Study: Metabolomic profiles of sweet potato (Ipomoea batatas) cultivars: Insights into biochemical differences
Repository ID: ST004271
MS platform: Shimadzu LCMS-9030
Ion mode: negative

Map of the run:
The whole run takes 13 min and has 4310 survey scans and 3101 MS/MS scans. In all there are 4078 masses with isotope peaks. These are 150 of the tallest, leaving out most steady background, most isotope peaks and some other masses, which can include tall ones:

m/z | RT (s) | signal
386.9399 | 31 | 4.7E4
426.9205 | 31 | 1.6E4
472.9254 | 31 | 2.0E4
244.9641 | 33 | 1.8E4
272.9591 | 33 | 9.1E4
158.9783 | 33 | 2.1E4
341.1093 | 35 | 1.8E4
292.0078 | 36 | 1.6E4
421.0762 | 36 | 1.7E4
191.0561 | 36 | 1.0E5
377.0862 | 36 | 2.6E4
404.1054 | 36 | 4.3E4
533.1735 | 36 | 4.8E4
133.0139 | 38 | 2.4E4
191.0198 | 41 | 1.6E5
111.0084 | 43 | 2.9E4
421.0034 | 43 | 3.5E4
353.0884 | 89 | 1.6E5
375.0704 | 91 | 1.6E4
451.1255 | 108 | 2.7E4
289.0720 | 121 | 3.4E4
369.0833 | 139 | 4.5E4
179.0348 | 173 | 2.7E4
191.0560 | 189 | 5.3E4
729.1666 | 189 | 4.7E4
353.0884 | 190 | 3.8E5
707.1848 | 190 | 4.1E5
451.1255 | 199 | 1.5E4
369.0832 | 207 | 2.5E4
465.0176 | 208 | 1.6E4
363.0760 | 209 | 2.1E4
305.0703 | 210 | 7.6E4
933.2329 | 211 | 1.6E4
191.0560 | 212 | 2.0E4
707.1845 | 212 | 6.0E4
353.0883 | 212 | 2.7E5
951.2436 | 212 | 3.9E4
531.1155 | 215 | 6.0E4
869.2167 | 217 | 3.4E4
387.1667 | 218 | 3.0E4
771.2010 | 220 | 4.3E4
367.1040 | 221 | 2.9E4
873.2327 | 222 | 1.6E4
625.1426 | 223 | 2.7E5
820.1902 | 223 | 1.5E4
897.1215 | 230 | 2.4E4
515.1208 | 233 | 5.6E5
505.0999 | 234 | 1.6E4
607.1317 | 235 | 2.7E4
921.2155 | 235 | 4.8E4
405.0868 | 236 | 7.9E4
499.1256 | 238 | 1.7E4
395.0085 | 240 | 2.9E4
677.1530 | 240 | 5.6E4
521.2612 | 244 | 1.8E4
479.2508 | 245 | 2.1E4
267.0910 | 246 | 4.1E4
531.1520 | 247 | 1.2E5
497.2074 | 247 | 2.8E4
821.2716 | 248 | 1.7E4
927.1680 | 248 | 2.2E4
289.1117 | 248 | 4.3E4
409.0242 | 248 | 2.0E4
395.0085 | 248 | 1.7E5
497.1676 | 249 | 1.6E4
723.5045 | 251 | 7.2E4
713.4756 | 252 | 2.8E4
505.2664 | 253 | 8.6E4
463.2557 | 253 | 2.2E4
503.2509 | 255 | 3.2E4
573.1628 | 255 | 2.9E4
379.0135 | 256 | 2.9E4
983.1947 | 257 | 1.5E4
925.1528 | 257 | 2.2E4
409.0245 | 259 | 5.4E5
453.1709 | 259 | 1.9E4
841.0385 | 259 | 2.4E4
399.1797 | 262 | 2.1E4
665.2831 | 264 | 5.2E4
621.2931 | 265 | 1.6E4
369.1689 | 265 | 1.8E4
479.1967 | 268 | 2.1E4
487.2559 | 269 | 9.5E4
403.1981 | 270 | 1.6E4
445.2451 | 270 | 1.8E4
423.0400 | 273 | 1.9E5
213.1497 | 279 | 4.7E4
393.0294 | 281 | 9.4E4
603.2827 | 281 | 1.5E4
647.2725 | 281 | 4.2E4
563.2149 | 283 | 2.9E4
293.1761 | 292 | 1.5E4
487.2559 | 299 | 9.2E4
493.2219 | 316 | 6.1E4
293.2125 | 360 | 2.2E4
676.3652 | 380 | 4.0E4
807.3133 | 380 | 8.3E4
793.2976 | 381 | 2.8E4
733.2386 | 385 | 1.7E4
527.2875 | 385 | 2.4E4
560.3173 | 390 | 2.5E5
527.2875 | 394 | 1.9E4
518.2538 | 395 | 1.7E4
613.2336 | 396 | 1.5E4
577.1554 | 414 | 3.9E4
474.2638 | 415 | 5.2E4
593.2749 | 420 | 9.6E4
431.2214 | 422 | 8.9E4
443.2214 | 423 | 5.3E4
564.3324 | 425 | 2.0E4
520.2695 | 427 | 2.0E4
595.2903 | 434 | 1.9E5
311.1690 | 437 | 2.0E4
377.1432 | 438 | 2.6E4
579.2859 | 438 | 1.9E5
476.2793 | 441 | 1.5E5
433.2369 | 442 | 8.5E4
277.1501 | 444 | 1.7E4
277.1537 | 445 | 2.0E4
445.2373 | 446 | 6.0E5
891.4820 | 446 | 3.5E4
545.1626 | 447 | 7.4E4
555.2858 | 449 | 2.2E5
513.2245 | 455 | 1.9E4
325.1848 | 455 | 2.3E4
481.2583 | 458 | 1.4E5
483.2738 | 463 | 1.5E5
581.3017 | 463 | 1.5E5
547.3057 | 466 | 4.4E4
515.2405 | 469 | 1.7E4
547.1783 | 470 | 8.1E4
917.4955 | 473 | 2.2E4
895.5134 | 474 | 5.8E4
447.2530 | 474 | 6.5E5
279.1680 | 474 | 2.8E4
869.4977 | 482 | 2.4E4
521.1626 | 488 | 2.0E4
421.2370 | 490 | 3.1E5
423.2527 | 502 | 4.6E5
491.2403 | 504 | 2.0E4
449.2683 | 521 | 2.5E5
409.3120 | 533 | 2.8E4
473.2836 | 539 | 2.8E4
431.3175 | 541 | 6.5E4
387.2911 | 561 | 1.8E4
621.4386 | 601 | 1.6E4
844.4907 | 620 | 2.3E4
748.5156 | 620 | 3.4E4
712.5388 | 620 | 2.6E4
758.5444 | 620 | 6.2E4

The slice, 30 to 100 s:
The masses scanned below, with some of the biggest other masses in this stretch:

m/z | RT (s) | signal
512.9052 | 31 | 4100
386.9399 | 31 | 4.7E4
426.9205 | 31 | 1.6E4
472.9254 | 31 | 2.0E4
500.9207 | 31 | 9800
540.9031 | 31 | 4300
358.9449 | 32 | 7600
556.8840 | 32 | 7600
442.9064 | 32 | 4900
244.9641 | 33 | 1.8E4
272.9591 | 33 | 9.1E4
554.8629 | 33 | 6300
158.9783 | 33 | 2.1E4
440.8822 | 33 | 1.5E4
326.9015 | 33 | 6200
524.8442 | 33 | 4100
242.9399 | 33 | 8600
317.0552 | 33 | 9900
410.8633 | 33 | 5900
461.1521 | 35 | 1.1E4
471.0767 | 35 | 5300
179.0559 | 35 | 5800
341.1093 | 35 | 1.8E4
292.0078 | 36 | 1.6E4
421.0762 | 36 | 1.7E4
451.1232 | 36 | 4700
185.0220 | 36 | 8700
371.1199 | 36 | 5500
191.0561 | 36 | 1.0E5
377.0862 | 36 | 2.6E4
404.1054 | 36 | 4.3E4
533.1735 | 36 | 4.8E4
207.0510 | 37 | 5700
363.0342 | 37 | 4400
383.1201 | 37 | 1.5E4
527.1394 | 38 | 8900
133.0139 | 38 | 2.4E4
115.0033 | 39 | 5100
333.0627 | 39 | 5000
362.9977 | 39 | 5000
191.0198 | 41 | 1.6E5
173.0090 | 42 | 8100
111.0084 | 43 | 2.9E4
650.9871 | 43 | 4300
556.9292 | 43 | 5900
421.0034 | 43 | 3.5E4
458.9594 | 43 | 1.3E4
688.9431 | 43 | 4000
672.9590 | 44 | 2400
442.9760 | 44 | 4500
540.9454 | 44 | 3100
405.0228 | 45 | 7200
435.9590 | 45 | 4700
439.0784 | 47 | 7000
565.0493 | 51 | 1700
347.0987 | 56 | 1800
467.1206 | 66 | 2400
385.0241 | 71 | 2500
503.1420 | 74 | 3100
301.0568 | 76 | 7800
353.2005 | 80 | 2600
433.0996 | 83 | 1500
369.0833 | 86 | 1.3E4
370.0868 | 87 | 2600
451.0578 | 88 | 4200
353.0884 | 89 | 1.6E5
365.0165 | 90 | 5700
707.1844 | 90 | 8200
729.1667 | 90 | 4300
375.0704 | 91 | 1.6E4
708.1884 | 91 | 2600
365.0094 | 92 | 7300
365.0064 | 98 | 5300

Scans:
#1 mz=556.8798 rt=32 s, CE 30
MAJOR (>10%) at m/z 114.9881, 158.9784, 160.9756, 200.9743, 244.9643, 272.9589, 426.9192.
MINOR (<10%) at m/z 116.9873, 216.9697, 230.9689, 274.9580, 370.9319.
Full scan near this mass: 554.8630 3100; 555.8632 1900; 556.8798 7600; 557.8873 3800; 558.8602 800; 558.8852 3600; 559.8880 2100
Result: Reads as inorganic or metal-containing ion. (p = 0.80)

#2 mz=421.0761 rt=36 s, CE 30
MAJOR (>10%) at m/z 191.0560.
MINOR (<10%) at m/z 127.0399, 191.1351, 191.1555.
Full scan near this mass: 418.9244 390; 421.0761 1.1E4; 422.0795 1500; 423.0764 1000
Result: Ion formula probably C17H18NaO11-. This ion alone may not settle the call. (p = 0.85).
Peak formulas, by exact mass: 191.0560: C7H11O6-

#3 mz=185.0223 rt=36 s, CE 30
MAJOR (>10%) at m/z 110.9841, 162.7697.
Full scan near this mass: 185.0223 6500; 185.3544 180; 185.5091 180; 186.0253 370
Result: Ion formula probably C4H10O6P-. This scan alone may not settle the call.

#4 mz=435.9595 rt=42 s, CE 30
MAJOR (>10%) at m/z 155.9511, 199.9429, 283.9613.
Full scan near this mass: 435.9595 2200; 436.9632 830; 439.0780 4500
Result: Reads as inorganic or metal-containing ion. This scan alone may not settle the call. (p = 0.78)

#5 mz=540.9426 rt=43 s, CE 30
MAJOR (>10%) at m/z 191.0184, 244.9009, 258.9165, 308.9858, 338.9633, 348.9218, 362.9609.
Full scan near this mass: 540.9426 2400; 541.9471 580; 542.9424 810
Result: Reads as inorganic or metal-containing ion. (p = 0.80)

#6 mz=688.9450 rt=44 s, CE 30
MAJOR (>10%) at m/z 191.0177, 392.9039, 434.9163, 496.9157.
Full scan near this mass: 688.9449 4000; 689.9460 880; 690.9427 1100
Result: Reads as inorganic or metal-containing ion. (p = 0.80)

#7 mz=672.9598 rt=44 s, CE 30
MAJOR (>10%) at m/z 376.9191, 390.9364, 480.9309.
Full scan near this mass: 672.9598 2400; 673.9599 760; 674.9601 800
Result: Reads as inorganic or metal-containing ion. (p = 0.80)

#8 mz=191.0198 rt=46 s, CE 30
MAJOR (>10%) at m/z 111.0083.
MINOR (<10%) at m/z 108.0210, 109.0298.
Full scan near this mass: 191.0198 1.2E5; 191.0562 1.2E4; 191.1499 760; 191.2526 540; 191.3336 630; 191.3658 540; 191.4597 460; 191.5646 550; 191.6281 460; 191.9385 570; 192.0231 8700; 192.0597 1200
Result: [M-H]- of C6H8O7; probably Citric acid, O=C(O)CC(O)(CC(=O)O)C(=O)O or a near isomer. (p = 0.84).
Peak formulas, by exact mass: 111.0083: C5H3O3- (CH4O4 lost)
Ranked candidates for C6H8O7 [M-H]-: 0.48 Citric acid, O=C(O)CC(O)(CC(=O)O)C(=O)O; 0.06 Glucaro-1,4-lactone, O=C1OC(C(O)C(=O)O)C(O)C1O; 0.46 not listed

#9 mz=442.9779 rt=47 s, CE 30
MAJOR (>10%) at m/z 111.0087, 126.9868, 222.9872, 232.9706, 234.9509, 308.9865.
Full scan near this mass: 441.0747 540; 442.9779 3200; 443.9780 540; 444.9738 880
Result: Reads as inorganic or metal-containing ion. (p = 0.80)

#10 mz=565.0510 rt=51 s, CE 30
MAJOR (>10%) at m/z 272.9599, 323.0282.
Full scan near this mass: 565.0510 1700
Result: Ion C15H23N2O17P2-, likely [M-H]- of C15H24N2O17P2; structure open. (p = 0.79). Likely class: Pyrimidine nucleotides. This scan alone may not settle the call.
Peak formulas, by exact mass: 323.0282: C9H12N2O9P-

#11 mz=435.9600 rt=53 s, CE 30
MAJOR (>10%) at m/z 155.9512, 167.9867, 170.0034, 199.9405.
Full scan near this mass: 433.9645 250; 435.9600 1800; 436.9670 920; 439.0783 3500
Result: Reads as inorganic or metal-containing ion. (p = 0.80)

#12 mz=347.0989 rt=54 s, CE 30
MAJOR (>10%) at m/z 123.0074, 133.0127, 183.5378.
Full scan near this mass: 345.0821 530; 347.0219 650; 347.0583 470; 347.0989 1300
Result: The ion is C14H19O10-. This scan alone may not settle the call. Some main peaks are unassigned, so the spectrum may be mixed.

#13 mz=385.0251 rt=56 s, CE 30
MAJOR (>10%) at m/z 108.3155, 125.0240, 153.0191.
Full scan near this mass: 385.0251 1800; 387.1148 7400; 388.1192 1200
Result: Ion formula probably C15H13O10S-. This scan alone may not settle the call. (p = 0.80).
Peak formulas, by exact mass: 153.0191: C7H5O4-; 125.0240: C6H5O3-

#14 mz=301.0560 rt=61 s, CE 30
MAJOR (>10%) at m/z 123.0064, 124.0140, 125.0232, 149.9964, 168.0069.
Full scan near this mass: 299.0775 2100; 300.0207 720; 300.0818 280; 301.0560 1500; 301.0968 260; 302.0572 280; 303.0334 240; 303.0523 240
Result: Ion C12H13O9-, likely [M-H]- of C12H14O9; structure open. This scan alone may not settle the call. (p = 0.92).
Peak formulas, by exact mass: 168.0069: C7H4O5-•

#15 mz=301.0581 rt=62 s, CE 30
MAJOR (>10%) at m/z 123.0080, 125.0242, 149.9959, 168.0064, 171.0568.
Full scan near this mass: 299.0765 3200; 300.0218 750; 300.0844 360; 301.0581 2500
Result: Ion formula probably C12H13O9-. This scan alone may not settle the call. (p = 0.70).
Peak formulas, by exact mass: 168.0064: C7H4O5-•; 125.0242: C6H5O3-

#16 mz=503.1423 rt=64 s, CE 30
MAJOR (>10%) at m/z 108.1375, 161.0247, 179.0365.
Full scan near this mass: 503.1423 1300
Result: Ion C21H27O14-, likely [M-H]- of C21H28O14; structure open. (p = 0.79).
Peak formulas, by exact mass: 161.0247: C9H5O3-
Ranked candidates: 0.27 O=C(C=Cc1ccc(O)c(O)c1)OC1C(OC2(CO)OC(CO)C(O)C2O)OC(CO)C(O)C1O as [M-H]-; 0.12 CC(=O)OCC(COC(=O)C=Cc1ccc(O)c(O)c1)OC1OC(CO)C(O)C(O)C1O as [M+HCOO]-; 0.06 O=C(C=Cc1ccc(O)c(O)c1)OCC1OC(OC2C(O)OC(CO)C(O)C2O)C(O)C(O)C1O as [M-H]-; 0.55 not listed

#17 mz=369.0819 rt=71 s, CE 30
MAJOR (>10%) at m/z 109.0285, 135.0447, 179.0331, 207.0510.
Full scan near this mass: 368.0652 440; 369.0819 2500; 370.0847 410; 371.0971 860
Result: Ion C16H17O10-, likely [M-H]- of C16H18O10; structure open. (p = 0.81).
Peak formulas, by exact mass: 207.0510: C7H11O7-; 135.0447: C8H7O2-; 109.0285: C6H5O2-
Ranked candidates for C16H18O10 [M-H]-: 0.21 O=C(C=Cc1ccc(O)c(O)c1)OC1CC(O)(C(=O)O)C(O)C(O)C1O; 0.09 O=C(C=Cc1ccc(O)c(O)c1)OC1C(O)C(O)CC(O)(C(=O)O)C1O (in silico); 0.70 not listed

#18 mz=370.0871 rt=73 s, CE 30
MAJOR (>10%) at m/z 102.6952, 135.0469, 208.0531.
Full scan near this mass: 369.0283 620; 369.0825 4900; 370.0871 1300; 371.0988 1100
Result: Ion C16H17O10-, likely [M-H]- of C16H18O10; structure open. What was isolated is the M+1 isotope of that ion. (p = 0.91)

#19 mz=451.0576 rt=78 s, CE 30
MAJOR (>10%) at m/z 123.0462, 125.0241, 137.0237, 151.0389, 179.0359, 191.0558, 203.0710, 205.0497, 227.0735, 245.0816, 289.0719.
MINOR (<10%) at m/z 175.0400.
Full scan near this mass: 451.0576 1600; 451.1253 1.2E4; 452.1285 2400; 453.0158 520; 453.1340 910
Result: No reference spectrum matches. Ranked ion formulas (unconfirmed): C17H15N4O9S-, score 0.51. Top candidate: [M-H]- of C17H16N4O9S. If C17H15N4O9S-: fragment formulas: 245.0816 C14H13O4-, 205.0497 C11H9O4-, 203.0710 C12H11O3-, 175.0400 C10H7O3-, 137.0237 C7H5O3-, 125.0241 C6H5O3-. The spectrum may be mixed.

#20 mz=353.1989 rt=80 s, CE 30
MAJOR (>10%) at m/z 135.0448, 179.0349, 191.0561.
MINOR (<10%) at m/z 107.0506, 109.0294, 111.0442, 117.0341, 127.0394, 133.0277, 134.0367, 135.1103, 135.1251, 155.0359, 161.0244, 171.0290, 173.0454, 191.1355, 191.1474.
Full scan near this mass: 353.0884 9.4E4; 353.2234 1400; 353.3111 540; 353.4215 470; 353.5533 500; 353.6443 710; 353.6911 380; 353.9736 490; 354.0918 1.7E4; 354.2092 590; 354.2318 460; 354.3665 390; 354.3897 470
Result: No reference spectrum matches. Ranked ion formulas (unconfirmed): C19H29O6-, score 0.31. The spectrum may be mixed.

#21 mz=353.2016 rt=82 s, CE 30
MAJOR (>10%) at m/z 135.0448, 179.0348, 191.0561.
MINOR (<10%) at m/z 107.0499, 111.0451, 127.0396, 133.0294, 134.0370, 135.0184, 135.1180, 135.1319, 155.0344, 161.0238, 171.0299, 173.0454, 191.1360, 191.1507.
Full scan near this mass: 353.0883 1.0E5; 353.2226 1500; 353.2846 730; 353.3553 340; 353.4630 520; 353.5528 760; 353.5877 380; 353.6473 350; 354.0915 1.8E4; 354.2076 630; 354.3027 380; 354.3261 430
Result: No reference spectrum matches. Ranked ion formulas (unconfirmed): C16H33O6S-, score 0.10. The spectrum may be mixed.

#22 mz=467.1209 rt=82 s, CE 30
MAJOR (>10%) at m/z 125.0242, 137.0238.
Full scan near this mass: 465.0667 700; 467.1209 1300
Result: The ion is C21H23O12-. (p = 0.99).
Peak formulas, by exact mass: 137.0238: C7H5O3-; 125.0242: C6H5O3-

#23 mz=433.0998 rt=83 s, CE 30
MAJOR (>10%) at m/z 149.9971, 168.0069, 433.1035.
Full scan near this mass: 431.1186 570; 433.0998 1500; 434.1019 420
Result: Ion formula probably C17H21O13-. (p = 0.67).
Peak formulas, by exact mass: 168.0069: C7H4O5-•

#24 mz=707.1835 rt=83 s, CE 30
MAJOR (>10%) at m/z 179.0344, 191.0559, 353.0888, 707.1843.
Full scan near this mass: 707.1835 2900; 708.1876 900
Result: The ion is C32H35O18-.

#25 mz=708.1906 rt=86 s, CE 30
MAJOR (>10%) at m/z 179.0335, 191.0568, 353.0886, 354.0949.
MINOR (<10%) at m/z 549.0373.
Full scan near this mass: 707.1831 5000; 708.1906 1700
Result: Ion formula probably C32H35O18-. What was isolated is the M+1 isotope of that ion. (p = 0.86)

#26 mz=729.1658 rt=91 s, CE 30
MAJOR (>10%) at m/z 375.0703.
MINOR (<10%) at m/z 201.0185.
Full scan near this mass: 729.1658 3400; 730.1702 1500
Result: The ion is C32H34NaO18-. This ion alone may not settle the call. (p = 0.98).
Peak formulas, by exact mass: 375.0703: C16H16NaO9-

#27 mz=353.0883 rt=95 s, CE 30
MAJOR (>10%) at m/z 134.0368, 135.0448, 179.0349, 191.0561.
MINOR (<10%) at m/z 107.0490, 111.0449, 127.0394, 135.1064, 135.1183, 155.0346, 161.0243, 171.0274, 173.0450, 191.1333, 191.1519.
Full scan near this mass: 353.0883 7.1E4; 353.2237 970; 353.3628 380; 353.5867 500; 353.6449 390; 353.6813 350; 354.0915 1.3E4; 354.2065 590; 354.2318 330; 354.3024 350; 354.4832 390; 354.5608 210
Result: C16H18O9, seen as [M-H]-. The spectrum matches Chlorogenic Acid, O=C(C=Cc1ccc(O)c(O)c1)OC1CC(O)(C(=O)O)CC(O)C1O (MSI level 2).
Peak formulas, by exact mass: 191.0561: C7H11O6- quinate; 179.0349: C9H7O4- caffeate; 173.0450: C7H9O5- (piece *C1CC(O)(C(=O)O)CC(O)C1O); 161.0243: C9H5O3- (piece *C(=O)C=Cc1ccc(O)c(O)c1); 155.0346: C7H7O4-; 135.0448: C8H7O2- (piece *C=Cc1ccc(O)c(O)c1); 134.0368: C8H6O2-•; 127.0394: C6H7O3-; 111.0449: C6H7O2-

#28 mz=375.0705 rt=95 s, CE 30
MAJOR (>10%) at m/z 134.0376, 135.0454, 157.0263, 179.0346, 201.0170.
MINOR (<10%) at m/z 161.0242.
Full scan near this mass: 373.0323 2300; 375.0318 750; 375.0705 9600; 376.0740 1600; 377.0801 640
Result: Elutes with scan 27, and together they fit one molecule, C16H18O9, as [M-H]- there and [M+Na-2H]- here. Likely Chlorogenic Acid, O=C(C=Cc1ccc(O)c(O)c1)OC1CC(O)(C(=O)O)CC(O)C1O (C16H18O9, [M+Na-2H]-). (p = 0.80). Likely class: Cinnamic acids and derivatives. This ion alone may not settle the call.
Peak formulas, by exact mass: 201.0170: C9H6NaO4-; 179.0346: C9H7O4- caffeate; 161.0242: C9H5O3- (piece *C(=O)C=Cc1ccc(O)c(O)c1); 157.0263: C8H6NaO2-; 135.0454: C8H7O2- (piece *C=Cc1ccc(O)c(O)c1); 134.0376: C8H6O2-•

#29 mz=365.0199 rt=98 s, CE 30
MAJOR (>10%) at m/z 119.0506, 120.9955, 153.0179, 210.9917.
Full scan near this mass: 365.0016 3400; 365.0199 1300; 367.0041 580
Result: The ion is C12H13O11S-. This scan alone may not settle the call. (p = 0.97) The spectrum may be mixed.
Peak formulas, by exact mass: 210.9917: C5H7O7S-; 120.9955: C3H5O3S-; 119.0506: C8H7O-

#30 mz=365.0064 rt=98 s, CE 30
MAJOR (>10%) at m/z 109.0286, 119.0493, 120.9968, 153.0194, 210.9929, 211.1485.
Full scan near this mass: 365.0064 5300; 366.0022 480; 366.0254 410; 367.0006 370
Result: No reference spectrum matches. Ranked ion formulas (unconfirmed): C9H11N4O8P2-, score 0.50. Top candidate: [M-H]- of C9H12N4O8P2. If C9H11N4O8P2-: fragment formulas: 210.9929 C5H9O5P2-, 153.0194 C7H5O4-, 109.0286 C6H5O2-.

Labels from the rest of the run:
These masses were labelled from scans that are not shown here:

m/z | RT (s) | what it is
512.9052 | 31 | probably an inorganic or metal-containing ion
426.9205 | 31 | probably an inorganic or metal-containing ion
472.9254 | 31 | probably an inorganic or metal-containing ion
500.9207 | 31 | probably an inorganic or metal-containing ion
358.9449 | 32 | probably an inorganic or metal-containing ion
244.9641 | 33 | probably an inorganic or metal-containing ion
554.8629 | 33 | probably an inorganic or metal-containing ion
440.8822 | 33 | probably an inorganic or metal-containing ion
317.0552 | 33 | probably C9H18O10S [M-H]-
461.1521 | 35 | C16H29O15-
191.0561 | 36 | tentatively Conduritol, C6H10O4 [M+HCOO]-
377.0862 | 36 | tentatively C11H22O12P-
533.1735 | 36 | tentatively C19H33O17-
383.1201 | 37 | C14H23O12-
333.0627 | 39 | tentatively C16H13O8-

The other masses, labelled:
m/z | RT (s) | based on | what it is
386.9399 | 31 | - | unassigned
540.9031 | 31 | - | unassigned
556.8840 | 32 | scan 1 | probably an inorganic or metal-containing ion
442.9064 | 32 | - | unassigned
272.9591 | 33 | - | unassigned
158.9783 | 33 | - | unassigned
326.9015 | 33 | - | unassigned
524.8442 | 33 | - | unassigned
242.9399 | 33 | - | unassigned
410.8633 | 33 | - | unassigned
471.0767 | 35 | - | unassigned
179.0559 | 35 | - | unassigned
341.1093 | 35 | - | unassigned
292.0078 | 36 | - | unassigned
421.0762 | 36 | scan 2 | tentatively C17H18NaO11-
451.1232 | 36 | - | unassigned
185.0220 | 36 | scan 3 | tentatively C4H10O6P-
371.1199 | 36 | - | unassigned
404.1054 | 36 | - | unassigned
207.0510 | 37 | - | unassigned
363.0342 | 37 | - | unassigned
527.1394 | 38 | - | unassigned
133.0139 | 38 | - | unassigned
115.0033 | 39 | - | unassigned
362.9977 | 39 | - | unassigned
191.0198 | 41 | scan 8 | likely Citric acid or an isomer, C6H8O7 [M-H]-
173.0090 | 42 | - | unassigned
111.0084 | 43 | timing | probably an in-source fragment of the molecule that gives 191.0198 (likely Citric acid or an isomer)
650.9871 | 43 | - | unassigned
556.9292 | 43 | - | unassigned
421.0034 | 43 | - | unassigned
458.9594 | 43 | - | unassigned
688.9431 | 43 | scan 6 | probably an inorganic or metal-containing ion
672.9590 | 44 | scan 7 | probably an inorganic or metal-containing ion
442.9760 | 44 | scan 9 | probably an inorganic or metal-containing ion
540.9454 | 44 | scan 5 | probably an inorganic or metal-containing ion
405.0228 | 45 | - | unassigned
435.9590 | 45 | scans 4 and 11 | probably an inorganic or metal-containing ion
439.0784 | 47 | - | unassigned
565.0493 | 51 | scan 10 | probably C15H24N2O17P2 [M-H]-
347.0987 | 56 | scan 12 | probably C14H19O10- (the spectrum may be mixed)
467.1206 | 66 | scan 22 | C21H23O12-
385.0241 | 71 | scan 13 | tentatively C15H13O10S-
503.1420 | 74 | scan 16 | probably C21H28O14 [M-H]-
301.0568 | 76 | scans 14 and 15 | probably C12H14O9 [M-H]-
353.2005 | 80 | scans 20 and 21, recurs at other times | unassigned (perhaps background, or a peak's tail)
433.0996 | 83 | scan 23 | tentatively C17H21O13-
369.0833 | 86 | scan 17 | probably C16H18O10 [M-H]-
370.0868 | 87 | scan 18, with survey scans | probably an isotope peak of 369.0833
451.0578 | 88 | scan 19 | unassigned
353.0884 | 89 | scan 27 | putatively Chlorogenic Acid, C16H18O9 [M-H]-
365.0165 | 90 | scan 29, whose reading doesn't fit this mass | unassigned
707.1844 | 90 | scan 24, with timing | probably [2M-H]- of the molecule that gives 353.0884 (putatively Chlorogenic Acid)
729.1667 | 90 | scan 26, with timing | probably [2M+Na-2H]- of the molecule that gives 353.0884 (putatively Chlorogenic Acid)
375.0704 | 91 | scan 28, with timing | probably [M+Na-2H]- of the molecule that gives 353.0884 (putatively Chlorogenic Acid)
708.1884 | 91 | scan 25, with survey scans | probably an isotope peak of 707.1844
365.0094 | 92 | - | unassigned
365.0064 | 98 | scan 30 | unassigned

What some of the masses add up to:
- At 41 s, 2 masses probably come from one molecule, likely Citric acid or an isomer (C6H8O7): 191.0198 [M-H]- and 111.0084 fragment.
- At 89 s, 4 masses probably come from one molecule, putatively Chlorogenic Acid (C16H18O9): 353.0884 [M-H]-, 375.0704 [M+Na-2H]-, 707.1844 [2M-H]- and 729.1667 [2M+Na-2H]-.